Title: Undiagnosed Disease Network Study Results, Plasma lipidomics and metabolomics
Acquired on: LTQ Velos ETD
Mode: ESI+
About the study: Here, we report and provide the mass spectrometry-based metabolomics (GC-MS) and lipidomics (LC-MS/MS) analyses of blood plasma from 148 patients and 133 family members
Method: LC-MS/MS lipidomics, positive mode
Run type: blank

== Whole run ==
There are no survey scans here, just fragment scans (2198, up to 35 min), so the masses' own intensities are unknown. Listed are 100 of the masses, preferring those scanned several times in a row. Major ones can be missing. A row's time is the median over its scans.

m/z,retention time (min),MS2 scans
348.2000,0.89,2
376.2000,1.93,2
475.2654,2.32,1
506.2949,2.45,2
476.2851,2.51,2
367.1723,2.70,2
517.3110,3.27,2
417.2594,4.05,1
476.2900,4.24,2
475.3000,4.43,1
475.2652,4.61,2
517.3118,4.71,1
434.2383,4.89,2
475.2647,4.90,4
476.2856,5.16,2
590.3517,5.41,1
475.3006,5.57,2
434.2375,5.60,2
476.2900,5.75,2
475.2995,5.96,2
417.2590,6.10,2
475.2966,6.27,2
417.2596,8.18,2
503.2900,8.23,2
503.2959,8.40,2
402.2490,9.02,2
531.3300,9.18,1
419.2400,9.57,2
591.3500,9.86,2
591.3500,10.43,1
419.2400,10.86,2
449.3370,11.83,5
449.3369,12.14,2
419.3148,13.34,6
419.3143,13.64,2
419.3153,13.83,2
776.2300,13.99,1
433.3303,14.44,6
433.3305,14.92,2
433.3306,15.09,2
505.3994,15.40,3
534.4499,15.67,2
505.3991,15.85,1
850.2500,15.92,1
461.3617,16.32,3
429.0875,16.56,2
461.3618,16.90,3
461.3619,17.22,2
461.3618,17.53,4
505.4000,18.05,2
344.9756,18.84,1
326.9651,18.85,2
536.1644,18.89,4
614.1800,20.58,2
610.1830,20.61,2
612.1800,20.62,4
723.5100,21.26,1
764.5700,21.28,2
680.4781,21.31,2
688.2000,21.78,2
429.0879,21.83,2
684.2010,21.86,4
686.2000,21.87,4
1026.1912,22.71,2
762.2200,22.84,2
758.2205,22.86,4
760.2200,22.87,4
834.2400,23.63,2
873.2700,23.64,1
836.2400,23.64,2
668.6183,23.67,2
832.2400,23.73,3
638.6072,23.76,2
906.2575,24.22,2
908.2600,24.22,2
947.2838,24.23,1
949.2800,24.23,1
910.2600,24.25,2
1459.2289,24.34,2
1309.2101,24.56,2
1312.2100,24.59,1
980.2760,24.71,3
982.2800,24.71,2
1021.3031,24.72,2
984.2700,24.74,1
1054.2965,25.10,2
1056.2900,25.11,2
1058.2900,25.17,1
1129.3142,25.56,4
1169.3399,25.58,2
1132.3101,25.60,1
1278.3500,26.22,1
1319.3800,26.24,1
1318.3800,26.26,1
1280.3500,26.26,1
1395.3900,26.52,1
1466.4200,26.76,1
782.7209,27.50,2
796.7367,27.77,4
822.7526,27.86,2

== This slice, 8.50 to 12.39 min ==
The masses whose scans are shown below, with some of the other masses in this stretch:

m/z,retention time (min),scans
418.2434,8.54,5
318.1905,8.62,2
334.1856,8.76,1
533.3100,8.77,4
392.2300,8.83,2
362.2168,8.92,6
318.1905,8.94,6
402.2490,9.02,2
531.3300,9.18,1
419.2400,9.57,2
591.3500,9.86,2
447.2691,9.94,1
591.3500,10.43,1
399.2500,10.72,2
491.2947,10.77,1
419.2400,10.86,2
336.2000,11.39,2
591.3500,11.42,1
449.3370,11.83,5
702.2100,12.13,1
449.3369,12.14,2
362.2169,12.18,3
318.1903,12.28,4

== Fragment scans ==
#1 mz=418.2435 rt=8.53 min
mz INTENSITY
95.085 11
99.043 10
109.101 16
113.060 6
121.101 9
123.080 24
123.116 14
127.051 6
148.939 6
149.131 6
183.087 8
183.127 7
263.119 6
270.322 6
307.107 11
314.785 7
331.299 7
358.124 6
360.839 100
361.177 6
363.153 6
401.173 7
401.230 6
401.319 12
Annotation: Best ion formula, uncertain: C20H36NO8+. A better scan would help confirm this. Some main peaks are unassigned, so the spectrum may be mixed.

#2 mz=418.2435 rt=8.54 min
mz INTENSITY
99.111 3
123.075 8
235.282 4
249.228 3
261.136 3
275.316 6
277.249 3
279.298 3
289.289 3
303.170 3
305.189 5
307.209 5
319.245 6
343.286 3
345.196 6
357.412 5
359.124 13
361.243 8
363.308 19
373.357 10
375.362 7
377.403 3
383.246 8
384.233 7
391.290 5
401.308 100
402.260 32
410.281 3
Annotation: Best ion formula, uncertain: C20H36NO8+. A better scan would help confirm this. Some main peaks are unassigned, so the spectrum may be mixed.

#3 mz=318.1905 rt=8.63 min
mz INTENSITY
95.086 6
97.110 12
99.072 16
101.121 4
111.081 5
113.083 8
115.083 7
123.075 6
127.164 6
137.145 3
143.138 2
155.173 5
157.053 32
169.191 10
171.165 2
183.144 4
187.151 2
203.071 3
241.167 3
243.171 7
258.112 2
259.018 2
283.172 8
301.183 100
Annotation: Ion formula C15H28NO6+; adduct and structure open. A better scan would help confirm this. Some main peaks are unassigned, so the spectrum may be mixed.

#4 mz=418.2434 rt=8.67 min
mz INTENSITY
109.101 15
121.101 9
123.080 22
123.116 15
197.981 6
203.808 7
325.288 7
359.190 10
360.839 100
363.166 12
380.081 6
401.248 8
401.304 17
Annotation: Best ion formula, uncertain: C20H36NO8+. A better scan would help confirm this. Some main peaks are unassigned, so the spectrum may be mixed.

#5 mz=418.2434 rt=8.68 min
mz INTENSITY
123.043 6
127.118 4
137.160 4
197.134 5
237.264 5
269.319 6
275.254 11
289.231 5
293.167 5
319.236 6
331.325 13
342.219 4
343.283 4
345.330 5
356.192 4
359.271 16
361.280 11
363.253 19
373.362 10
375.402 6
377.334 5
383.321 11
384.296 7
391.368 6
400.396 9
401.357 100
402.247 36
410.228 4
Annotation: Best ion formula, uncertain: C20H36NO8+. A better scan would help confirm this. Some main peaks are unassigned, so the spectrum may be mixed.

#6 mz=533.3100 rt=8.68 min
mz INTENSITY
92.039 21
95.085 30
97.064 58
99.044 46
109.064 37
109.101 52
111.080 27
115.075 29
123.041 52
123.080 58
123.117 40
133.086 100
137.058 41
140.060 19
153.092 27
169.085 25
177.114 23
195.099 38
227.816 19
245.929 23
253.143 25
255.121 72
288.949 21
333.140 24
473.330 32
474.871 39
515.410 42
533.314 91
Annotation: Best ion formula, uncertain: C30H45O8+. Confidence 0.59.
Peak formulas, by exact mass: 95.085 = C7H11+; 97.064 = C6H9O+; 99.044 = C5H7O2+; 109.064 = C7H9O+; 109.101 = C8H13+; 111.080 = C7H11O+; 115.075 = C6H11O2+; 123.080 = C8H11O+; 123.117 = C9H15+; 153.092 = C9H13O2+; 169.085 = C9H13O3+; 253.143 = C14H21O4+; 255.121 = C13H19O5+; 533.314 = C30H45O8+ (precursor)

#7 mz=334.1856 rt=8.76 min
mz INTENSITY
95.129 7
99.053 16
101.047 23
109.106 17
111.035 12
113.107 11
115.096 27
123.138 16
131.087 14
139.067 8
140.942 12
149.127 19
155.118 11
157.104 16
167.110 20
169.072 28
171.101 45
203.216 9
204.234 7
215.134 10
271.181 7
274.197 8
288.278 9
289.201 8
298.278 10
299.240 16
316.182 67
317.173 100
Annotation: Best ion formula, uncertain: C15H28NO7+. A better scan would help confirm this.

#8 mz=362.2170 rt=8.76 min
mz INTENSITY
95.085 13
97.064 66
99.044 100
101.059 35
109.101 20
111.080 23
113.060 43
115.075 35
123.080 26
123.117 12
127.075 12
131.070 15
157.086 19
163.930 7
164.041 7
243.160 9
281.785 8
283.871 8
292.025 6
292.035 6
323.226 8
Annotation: C17H32NO7+; most likely C17H28O7 as [M+NH4]+. No structure assigned. Confidence 0.79.
Peak formulas, by exact mass: 95.085 = C7H11+; 97.064 = C6H9O+; 99.044 = C5H7O2+; 101.059 = C5H9O2+; 109.101 = C8H13+; 111.080 = C7H11O+; 113.060 = C6H9O2+; 115.075 = C6H11O2+; 123.080 = C8H11O+; 123.117 = C9H15+; 127.075 = C7H11O2+; 131.070 = C6H11O3+; 157.086 = C8H13O3+; 243.160 = C13H23O4+

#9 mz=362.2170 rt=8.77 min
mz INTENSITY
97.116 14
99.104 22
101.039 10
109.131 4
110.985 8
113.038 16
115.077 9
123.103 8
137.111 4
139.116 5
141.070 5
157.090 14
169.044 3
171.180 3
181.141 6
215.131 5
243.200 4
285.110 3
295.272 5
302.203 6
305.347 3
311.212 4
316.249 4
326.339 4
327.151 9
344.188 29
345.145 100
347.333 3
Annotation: Ion formula C17H32NO7+; adduct and structure open. A better scan would help confirm this.

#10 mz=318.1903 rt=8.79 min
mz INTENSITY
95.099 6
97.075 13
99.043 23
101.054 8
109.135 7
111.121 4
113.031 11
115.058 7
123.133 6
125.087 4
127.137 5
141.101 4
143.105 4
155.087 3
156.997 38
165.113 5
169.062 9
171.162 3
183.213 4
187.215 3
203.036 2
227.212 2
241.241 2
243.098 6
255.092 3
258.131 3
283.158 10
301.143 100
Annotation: Ion formula C15H28NO6+; adduct and structure open. A better scan would help confirm this. Some main peaks are unassigned, so the spectrum may be mixed.

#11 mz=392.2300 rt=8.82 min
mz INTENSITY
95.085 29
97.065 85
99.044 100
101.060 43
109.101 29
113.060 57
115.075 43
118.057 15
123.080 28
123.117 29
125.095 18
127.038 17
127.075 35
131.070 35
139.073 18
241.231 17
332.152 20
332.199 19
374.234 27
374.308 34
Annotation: Best ion formula, uncertain: C22H31N3NaO2+. Confidence 0.51.
Peak formulas, by exact mass: 95.085 = C7H11+; 97.065 = C6H9O+; 99.044 = C5H7O2+; 101.060 = C5H9O2+; 109.101 = C8H13+; 113.060 = C6H9O2+; 115.075 = C6H11O2+; 123.080 = C8H11O+; 123.117 = C9H15+; 125.095 = C8H13O+; 127.075 = C7H11O2+; 139.073 = C6H12NaO2+; 332.199 = C21H27NNaO+ loss of CH4N2O
Structure candidates for C22H31N3O2 [M+Na]+, most likely first: CC(C)(C)C(NC(=O)c1cn(CC2CCCCC2)c2ccccc12)C(N)=O, p=0.44; something else, p=0.56

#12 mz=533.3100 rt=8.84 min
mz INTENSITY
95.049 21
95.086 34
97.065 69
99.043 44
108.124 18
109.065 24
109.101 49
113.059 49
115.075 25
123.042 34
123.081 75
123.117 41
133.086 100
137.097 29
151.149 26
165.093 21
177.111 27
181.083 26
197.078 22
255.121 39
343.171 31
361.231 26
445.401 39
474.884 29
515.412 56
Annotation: Best ion formula, uncertain: C30H45O8+. A better scan would help confirm this. Confidence 0.75.
Peak formulas, by exact mass: 95.049 = C6H7O+; 95.086 = C7H11+; 97.065 = C6H9O+; 99.043 = C5H7O2+; 109.065 = C7H9O+; 109.101 = C8H13+; 113.059 = C6H9O2+; 115.075 = C6H11O2+; 123.081 = C8H11O+; 123.117 = C9H15+; 137.097 = C9H13O+; 151.149 = C11H19+; 255.121 = C13H19O5+

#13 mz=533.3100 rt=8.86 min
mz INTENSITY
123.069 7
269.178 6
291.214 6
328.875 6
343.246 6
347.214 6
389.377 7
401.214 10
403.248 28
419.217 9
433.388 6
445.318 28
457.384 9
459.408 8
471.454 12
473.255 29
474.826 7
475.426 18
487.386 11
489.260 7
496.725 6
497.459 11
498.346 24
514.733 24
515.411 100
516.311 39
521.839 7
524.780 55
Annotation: Best ion formula, uncertain: C30H45O8+. A better scan would help confirm this.

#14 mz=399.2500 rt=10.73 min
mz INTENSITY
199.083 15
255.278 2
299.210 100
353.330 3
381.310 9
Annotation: Ion formula C18H40O7P+; adduct and structure open. A better scan would help confirm this. Some main peaks are unassigned, so the spectrum may be mixed.

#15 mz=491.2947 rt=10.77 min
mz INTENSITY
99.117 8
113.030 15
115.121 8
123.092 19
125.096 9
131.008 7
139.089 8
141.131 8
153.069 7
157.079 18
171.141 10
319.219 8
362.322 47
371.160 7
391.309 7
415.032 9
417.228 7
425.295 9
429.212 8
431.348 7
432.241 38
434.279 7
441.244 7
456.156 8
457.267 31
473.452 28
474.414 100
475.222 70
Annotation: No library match. Formula: undetermined. Low-mass fragments fit 123.092 C7H11N2+, 99.117 C7H15+.

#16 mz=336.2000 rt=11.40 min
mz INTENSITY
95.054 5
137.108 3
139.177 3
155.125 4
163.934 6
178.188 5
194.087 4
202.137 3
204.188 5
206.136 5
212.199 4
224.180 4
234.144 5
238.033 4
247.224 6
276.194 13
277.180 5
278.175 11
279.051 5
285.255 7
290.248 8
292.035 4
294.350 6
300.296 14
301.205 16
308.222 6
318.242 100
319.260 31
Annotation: Best ion formula, uncertain: C15H30NO7+. Another ion of the same compound would help confirm this.

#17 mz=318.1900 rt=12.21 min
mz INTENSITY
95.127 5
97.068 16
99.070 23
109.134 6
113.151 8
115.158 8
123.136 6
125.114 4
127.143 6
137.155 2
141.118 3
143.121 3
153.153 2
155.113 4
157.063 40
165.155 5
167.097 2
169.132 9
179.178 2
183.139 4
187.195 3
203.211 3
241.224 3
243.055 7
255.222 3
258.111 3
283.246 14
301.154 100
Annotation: Ion formula C15H28NO6+; adduct and structure open. A better scan would help confirm this.

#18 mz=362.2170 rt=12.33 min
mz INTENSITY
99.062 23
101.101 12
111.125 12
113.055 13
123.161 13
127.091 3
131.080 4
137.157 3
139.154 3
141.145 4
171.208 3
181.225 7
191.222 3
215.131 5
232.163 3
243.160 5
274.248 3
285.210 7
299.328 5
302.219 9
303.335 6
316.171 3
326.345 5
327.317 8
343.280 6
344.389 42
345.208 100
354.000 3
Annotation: Ion formula C17H32NO7+; adduct and structure open. A better scan would help confirm this.

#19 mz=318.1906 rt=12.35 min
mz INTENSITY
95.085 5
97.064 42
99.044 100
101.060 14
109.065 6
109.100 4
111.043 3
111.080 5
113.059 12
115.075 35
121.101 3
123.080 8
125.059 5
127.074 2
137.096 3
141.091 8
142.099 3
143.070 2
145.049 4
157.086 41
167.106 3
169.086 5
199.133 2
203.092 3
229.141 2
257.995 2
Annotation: C15H28NO6+; most likely C15H24O6 as [M+NH4]+. No structure assigned. Confidence 0.87.
Peak formulas, by exact mass: 95.085 = C7H11+; 97.064 = C6H9O+; 99.044 = C5H7O2+; 101.060 = C5H9O2+; 109.065 = C7H9O+; 111.080 = C7H11O+; 113.059 = C6H9O2+; 115.075 = C6H11O2+; 123.080 = C8H11O+; 125.059 = C7H9O2+; 141.091 = C8H13O2+; 145.049 = C6H9O4+; 157.086 = C8H13O3+; 169.086 = C9H13O3+
Structure candidates for C15H24O6 [M+NH4]+, most likely first: CC=COC1C(C2COC(C)(C)O2)OC2OC(C)(C)OC21, p=0.11; something else, p=0.89

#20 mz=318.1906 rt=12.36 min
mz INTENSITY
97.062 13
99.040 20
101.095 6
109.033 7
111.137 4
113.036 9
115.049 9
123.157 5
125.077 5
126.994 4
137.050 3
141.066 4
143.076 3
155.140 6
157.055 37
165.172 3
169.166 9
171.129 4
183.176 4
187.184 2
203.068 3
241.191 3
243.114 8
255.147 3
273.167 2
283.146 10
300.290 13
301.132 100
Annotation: Ion formula C15H28NO6+; adduct and structure open. A better scan would help confirm this. Some main peaks are unassigned, so the spectrum may be mixed.

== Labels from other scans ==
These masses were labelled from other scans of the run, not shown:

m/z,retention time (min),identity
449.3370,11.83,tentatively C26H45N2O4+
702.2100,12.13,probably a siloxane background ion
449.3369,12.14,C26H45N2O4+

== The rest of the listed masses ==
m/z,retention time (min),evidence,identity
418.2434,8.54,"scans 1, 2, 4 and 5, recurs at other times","tentatively C20H36NO8+ (the spectrum may be mixed) (perhaps background, or a peak's tail)"
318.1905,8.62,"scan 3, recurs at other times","probably C15H28NO6+ (the spectrum may be mixed) (perhaps background, or a peak's tail)"
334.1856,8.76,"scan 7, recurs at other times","tentatively C15H28NO7+ (perhaps background, or a peak's tail)"
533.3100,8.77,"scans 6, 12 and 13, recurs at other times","tentatively C30H45O8+ (perhaps background, or a peak's tail)"
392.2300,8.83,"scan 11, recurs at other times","tentatively C22H31N3NaO2+ (perhaps background, or a peak's tail)"
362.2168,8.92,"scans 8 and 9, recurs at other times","probably C17H28O7 [M+NH4]+ (perhaps background, or a peak's tail)"
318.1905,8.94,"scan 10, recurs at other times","probably C15H28NO6+ (the spectrum may be mixed) (perhaps background, or a peak's tail)"
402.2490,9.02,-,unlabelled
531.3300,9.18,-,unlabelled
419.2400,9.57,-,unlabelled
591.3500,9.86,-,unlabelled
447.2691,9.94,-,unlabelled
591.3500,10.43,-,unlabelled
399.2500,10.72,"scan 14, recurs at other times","probably C18H40O7P+ (the spectrum may be mixed) (perhaps background, or a peak's tail)"
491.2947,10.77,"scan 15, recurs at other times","unlabelled (perhaps background, or a peak's tail)"
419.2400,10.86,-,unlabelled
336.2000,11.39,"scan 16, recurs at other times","tentatively C15H30NO7+ (perhaps background, or a peak's tail)"
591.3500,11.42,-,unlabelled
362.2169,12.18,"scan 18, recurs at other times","probably C17H32NO7+ (perhaps background, or a peak's tail)"
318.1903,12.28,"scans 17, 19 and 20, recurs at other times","probably C15H24O6 [M+NH4]+ (perhaps background, or a peak's tail)"